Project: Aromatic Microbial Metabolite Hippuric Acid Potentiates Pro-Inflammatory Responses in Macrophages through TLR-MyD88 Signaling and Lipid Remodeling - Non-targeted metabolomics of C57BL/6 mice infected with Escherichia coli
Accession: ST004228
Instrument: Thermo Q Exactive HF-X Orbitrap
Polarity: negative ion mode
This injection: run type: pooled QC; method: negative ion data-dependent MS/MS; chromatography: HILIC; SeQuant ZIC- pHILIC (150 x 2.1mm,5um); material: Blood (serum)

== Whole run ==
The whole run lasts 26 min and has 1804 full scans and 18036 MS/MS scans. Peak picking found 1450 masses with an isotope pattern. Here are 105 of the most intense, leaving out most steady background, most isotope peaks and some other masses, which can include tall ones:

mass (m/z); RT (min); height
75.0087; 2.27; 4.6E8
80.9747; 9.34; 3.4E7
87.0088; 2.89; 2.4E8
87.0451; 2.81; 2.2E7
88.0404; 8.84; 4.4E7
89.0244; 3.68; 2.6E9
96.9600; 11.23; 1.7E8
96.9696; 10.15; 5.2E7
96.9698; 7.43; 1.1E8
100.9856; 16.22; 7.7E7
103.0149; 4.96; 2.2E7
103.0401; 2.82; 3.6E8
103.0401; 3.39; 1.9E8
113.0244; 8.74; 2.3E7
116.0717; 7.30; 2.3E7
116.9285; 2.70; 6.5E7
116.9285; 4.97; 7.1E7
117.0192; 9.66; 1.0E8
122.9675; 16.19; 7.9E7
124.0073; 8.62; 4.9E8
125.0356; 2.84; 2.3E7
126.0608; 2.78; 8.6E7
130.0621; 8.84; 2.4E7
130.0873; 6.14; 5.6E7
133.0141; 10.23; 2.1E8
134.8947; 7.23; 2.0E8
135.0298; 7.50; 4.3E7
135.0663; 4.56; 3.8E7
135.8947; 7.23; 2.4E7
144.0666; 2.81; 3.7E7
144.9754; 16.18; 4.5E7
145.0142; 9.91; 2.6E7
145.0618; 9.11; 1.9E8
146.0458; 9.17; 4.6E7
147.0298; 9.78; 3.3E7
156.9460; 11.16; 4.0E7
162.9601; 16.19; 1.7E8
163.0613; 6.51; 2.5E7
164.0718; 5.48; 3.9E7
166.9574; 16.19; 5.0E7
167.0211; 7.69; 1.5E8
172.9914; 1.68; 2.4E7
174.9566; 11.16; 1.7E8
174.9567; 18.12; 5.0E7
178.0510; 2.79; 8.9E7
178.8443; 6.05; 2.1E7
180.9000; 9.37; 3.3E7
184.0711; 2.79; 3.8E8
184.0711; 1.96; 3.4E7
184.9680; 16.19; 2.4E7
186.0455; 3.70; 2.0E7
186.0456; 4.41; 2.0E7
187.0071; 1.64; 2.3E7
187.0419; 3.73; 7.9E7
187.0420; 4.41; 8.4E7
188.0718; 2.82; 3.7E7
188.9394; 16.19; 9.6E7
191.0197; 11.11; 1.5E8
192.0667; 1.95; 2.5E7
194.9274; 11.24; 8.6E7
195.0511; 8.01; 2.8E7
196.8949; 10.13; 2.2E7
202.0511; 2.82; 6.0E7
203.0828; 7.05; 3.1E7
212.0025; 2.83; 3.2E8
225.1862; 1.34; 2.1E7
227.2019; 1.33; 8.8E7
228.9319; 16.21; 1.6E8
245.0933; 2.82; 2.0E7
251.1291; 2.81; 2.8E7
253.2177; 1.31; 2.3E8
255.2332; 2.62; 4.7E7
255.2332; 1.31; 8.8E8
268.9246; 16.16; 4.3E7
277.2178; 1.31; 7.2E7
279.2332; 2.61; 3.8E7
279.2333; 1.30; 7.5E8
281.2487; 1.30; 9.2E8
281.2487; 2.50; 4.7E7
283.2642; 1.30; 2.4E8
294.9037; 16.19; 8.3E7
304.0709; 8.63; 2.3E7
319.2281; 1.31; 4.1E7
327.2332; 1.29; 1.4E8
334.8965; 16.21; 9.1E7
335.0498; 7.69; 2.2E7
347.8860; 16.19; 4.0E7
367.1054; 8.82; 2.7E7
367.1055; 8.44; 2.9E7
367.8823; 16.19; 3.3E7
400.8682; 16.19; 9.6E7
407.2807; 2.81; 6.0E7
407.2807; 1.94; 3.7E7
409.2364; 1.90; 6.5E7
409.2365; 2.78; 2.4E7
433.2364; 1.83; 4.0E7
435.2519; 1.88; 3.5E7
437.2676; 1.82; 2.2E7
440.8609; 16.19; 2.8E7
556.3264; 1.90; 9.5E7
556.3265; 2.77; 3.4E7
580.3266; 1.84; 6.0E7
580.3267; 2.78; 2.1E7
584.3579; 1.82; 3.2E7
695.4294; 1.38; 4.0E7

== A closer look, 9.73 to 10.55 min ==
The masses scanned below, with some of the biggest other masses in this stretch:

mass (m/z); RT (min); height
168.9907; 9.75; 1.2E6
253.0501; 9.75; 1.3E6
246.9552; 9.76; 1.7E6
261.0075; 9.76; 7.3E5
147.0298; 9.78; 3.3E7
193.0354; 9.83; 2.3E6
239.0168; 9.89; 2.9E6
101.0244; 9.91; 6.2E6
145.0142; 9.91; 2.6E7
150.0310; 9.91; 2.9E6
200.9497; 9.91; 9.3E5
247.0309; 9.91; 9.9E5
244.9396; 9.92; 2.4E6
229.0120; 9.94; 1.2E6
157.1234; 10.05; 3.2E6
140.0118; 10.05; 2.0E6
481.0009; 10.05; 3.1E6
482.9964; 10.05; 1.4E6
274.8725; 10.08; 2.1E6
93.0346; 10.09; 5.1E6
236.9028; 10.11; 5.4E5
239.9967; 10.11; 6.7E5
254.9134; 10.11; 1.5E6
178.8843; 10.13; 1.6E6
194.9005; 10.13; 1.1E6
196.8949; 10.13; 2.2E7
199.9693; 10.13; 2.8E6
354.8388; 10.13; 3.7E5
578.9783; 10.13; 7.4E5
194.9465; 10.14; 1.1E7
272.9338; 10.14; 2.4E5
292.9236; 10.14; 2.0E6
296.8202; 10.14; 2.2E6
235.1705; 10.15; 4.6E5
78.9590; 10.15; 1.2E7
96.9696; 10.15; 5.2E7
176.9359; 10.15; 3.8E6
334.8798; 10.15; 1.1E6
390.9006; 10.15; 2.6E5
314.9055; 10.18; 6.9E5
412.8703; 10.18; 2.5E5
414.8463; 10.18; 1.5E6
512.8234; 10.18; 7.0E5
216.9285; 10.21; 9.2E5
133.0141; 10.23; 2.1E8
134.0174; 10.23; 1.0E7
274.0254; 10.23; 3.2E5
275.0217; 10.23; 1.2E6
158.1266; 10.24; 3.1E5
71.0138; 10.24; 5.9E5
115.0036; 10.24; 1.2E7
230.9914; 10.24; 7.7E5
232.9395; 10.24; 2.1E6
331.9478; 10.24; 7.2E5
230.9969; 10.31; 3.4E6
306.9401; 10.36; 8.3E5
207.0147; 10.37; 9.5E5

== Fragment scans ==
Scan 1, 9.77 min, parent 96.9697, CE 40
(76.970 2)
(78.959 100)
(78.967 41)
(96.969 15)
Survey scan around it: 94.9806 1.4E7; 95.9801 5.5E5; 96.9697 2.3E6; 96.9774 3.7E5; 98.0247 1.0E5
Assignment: Composition H2O4P-; not identified further. Possibly formed in the source.
Peak assignments: 78.959 O3P- (loss of H2O); 96.969 H2O4P- precursor

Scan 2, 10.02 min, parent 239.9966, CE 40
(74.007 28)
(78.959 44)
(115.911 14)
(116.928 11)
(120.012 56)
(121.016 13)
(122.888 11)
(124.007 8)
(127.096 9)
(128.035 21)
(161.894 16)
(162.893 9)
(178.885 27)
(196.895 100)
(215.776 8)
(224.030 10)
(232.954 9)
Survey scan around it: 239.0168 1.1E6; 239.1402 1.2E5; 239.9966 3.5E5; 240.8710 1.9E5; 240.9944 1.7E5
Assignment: Reads as inorganic or metal-containing ion.

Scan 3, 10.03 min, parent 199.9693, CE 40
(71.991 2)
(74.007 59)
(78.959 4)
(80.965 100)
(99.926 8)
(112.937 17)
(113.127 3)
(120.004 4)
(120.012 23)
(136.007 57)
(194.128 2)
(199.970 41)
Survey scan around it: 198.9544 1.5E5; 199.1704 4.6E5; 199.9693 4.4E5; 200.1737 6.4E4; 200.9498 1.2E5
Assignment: C3H7NO5S2, seen as [M-H]-. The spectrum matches Cysteine-S-sulfate, NC(CSS(=O)(=O)O)C(=O)O (MSI level 2).
Peak assignments: 74.007 C2H4NS-; 80.965 HO3S-; 112.937 HO3S2- (loss of C3H5NO2); 120.012 C3H6NO2S- (loss of SO3); 136.007 C3H6NO3S- (loss of O2S); 199.970 C3H6NO5S2- precursor

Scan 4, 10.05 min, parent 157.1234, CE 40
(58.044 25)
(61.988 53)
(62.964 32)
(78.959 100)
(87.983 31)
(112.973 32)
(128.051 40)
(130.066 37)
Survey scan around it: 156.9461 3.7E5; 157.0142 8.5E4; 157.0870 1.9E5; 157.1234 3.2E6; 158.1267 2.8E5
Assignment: Ion formula probably C9H17O2-. Much of the strong signal is not assigned to this ion.

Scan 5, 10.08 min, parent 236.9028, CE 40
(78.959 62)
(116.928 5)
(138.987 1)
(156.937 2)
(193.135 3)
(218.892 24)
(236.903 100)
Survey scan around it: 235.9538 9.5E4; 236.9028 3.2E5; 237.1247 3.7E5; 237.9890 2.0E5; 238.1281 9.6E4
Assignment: Reads as inorganic or metal-containing ion. The spectrum may be mixed.

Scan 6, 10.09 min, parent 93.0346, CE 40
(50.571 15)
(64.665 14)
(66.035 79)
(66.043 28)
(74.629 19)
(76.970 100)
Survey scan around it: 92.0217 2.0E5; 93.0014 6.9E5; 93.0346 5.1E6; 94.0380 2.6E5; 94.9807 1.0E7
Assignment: Ion formula probably C6H5O-. Much of the strong signal is not assigned to this ion.

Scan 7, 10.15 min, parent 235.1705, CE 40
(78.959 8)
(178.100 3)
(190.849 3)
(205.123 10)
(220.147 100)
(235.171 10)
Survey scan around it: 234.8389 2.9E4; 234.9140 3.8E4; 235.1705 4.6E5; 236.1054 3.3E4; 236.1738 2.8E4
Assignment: Ion C15H23O2-, likely [M-H]- of C15H24O2; structure open.
Structure candidates for C15H24O2 [M-H]-, most likely first: 2,6-di-tert-butyl-4-methoxyphenol, COc1cc(C(C)(C)C)c(O)c(C(C)(C)C)c1 (31%); 2,5-Di-tert-butyl-4-methoxyphenol, COc1cc(C(C)(C)C)c(O)cc1C(C)(C)C (16%); other (53%)
Peak assignments: 205.123 C13H17O2- (loss of C2H6); 220.147 C14H20O2-•; 235.171 C15H23O2- precursor

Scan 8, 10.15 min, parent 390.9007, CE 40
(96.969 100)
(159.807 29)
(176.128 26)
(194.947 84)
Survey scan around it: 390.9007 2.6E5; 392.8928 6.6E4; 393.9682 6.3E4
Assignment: Reads as inorganic or metal-containing ion.

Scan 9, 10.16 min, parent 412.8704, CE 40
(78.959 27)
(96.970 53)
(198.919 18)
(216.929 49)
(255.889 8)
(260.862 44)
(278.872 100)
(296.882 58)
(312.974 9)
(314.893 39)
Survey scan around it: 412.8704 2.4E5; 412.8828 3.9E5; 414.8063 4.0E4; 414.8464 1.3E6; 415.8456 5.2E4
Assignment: Reads as inorganic or metal-containing ion. The spectrum may be mixed.

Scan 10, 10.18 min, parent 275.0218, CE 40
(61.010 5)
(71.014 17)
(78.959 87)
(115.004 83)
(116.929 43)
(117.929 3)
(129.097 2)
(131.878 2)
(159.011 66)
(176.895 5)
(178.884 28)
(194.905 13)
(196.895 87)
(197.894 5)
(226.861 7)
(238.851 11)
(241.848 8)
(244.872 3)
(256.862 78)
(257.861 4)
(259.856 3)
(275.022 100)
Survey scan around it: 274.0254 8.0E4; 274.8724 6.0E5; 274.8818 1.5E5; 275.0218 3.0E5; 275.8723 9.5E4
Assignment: Reads as inorganic or metal-containing ion. The spectrum may be mixed.

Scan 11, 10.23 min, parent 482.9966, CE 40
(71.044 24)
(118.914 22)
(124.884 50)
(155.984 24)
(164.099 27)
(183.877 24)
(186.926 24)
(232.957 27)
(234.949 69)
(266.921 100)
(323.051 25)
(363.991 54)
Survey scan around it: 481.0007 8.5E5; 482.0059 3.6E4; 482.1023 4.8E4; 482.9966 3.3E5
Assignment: Reads as inorganic or metal-containing ion.

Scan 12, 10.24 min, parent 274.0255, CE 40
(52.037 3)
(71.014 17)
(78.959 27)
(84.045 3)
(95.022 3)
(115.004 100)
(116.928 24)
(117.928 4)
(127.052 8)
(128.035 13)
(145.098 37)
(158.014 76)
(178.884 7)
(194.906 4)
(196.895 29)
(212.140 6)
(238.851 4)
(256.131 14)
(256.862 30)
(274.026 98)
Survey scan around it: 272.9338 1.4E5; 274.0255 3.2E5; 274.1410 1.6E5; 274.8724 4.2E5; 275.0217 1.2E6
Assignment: No confident match or formula.

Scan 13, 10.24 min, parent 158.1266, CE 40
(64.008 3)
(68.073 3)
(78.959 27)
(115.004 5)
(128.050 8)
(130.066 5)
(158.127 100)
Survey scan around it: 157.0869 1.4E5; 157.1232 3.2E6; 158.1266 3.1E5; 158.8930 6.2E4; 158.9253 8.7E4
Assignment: Unassigned.

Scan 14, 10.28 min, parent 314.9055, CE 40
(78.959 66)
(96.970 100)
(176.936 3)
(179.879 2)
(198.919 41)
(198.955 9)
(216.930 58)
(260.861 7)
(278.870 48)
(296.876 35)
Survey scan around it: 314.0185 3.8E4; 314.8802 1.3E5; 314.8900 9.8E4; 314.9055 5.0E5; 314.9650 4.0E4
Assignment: Reads as inorganic or metal-containing ion.

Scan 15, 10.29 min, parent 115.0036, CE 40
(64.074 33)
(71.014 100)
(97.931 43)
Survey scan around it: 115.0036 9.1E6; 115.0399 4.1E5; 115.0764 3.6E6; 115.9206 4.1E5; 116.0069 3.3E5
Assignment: Ion C4H3O4-, likely [M-H]- of C4H4O4; structure open.
Structure candidates for C4H4O4 [M-H]-, most likely first: Fumaric acid, O=C(O)C=CC(=O)O (48%); 2-methyl-3-oxooxirane-2-carboxylic acid, CC1(C(=O)O)OC1=O (4%); 3,4-dioxobutanoic acid, O=CC(=O)CC(=O)O (3%); other (45%)
Peak assignments: 71.014 C3H3O2- (loss of CO2)

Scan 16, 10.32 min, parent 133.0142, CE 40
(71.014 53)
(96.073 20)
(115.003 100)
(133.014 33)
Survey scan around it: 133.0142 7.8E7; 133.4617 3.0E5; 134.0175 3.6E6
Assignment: Ion C4H5O5-, likely [M-H]- of C4H6O5; structure open.
Structure candidates for C4H6O5 [M-H]-, most likely first: Malic acid, O=C(O)CC(O)C(=O)O (43%); 2,4,4-trihydroxybut-3-enoic acid, O=C(O)C(O)C=C(O)O (21%); 2,3-dihydroxy-4-oxobutanoic acid, O=CC(O)C(O)C(=O)O (7%); other (29%)
Peak assignments: 71.014 C3H3O2- (loss of CH2O3); 115.003 C4H3O4- (loss of H2O); 133.014 C4H5O5- precursor

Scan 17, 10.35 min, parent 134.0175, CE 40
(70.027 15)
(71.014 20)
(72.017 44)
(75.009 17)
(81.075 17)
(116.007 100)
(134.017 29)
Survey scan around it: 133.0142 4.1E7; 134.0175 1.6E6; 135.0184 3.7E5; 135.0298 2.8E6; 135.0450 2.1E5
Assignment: Ion formula probably C4H5O5-. What was isolated is the M+1 isotope of that ion.

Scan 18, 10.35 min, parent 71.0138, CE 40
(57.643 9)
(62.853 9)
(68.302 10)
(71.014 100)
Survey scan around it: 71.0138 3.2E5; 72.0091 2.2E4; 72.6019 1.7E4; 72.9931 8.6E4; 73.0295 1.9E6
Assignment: Ion formula probably C3H3O2-. Possibly formed in the source.

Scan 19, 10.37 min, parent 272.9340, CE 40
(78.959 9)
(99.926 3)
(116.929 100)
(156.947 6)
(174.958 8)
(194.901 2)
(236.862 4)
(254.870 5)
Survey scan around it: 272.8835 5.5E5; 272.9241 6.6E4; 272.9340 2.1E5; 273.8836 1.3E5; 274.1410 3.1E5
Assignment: Reads as inorganic or metal-containing ion. The spectrum may be mixed.

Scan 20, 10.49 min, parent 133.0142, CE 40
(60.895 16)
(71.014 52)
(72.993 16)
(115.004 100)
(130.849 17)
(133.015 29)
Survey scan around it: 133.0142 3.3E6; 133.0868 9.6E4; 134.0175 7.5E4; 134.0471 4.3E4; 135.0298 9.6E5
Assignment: Composition C4H5O5-; not identified further.
Peak assignments: 71.014 C3H3O2- (loss of CH2O3); 72.993 C2HO3- (loss of C2H4O2); 115.004 C4H3O4- (loss of H2O); 133.015 C4H5O5- precursor

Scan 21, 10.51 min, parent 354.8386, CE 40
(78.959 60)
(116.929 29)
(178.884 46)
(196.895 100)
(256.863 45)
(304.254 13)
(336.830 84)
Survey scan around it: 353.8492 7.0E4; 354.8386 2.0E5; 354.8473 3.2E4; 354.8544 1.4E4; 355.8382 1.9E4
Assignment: Reads as inorganic or metal-containing ion.

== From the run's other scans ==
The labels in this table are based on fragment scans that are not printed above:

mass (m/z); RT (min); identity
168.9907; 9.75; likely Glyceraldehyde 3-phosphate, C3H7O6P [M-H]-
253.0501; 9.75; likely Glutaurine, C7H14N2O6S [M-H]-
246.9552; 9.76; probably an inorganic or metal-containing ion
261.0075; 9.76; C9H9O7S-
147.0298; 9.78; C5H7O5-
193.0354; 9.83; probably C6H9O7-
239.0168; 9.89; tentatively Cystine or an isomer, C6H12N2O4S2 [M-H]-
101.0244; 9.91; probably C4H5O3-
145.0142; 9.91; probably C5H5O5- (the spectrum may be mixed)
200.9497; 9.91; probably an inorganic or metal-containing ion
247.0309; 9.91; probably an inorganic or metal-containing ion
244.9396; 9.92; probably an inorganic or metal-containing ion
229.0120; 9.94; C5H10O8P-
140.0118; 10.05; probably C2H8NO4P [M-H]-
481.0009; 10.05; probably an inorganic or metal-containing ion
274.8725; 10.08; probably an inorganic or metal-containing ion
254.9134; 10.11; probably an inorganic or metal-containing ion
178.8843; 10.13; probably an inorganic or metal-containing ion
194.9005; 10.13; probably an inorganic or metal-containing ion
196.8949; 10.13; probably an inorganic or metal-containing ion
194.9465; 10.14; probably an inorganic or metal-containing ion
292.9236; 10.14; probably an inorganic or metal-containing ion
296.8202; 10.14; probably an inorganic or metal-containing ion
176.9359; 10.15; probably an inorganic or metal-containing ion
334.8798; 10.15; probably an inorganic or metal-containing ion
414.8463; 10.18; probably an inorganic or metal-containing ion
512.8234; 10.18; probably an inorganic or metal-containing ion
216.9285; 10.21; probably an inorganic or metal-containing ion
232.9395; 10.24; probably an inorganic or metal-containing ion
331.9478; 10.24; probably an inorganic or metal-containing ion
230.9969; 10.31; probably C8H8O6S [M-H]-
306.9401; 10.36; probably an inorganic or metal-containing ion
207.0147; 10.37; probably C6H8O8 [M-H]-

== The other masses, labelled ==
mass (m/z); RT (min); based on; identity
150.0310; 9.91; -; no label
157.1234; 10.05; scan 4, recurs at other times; tentatively C9H17O2- (the spectrum may be mixed) (perhaps background, or a peak's tail)
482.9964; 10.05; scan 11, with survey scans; probably an isotope peak of 481.0009
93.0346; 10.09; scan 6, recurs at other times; tentatively C6H5O- (the spectrum may be mixed) (perhaps background, or a peak's tail)
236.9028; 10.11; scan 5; probably an inorganic or metal-containing ion
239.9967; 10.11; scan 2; probably an inorganic or metal-containing ion
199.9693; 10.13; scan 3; putatively Cysteine-S-sulfate, C3H7NO5S2 [M-H]-
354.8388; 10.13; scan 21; probably an inorganic or metal-containing ion
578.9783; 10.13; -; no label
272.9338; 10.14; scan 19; probably an inorganic or metal-containing ion
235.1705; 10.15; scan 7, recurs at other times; probably C15H24O2 [M-H]- (perhaps background, or a peak's tail)
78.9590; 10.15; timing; probably an in-source fragment of the molecule that gives 96.9696 (H2O4P-)
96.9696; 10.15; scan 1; probably H2O4P-
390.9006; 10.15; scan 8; probably an inorganic or metal-containing ion
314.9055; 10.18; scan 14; probably an inorganic or metal-containing ion
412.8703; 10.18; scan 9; probably an inorganic or metal-containing ion
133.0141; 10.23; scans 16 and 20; probably C4H6O5 [M-H]-
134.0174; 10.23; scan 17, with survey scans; probably an isotope peak of 133.0141
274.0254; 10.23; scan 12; no label
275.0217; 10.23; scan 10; probably an inorganic or metal-containing ion
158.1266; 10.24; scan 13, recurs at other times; no label (perhaps background, or a peak's tail)
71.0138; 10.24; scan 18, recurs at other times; tentatively C3H3O2- (perhaps background, or a peak's tail)
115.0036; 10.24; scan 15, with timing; C4H3O4-, probably an in-source fragment of the molecule that gives 133.0141 (C4H6O5)
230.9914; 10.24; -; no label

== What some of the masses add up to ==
- At 10.23 min, 2 masses probably come from one molecule, C4H6O5: 133.0141 [M-H]- and 115.0036 fragment.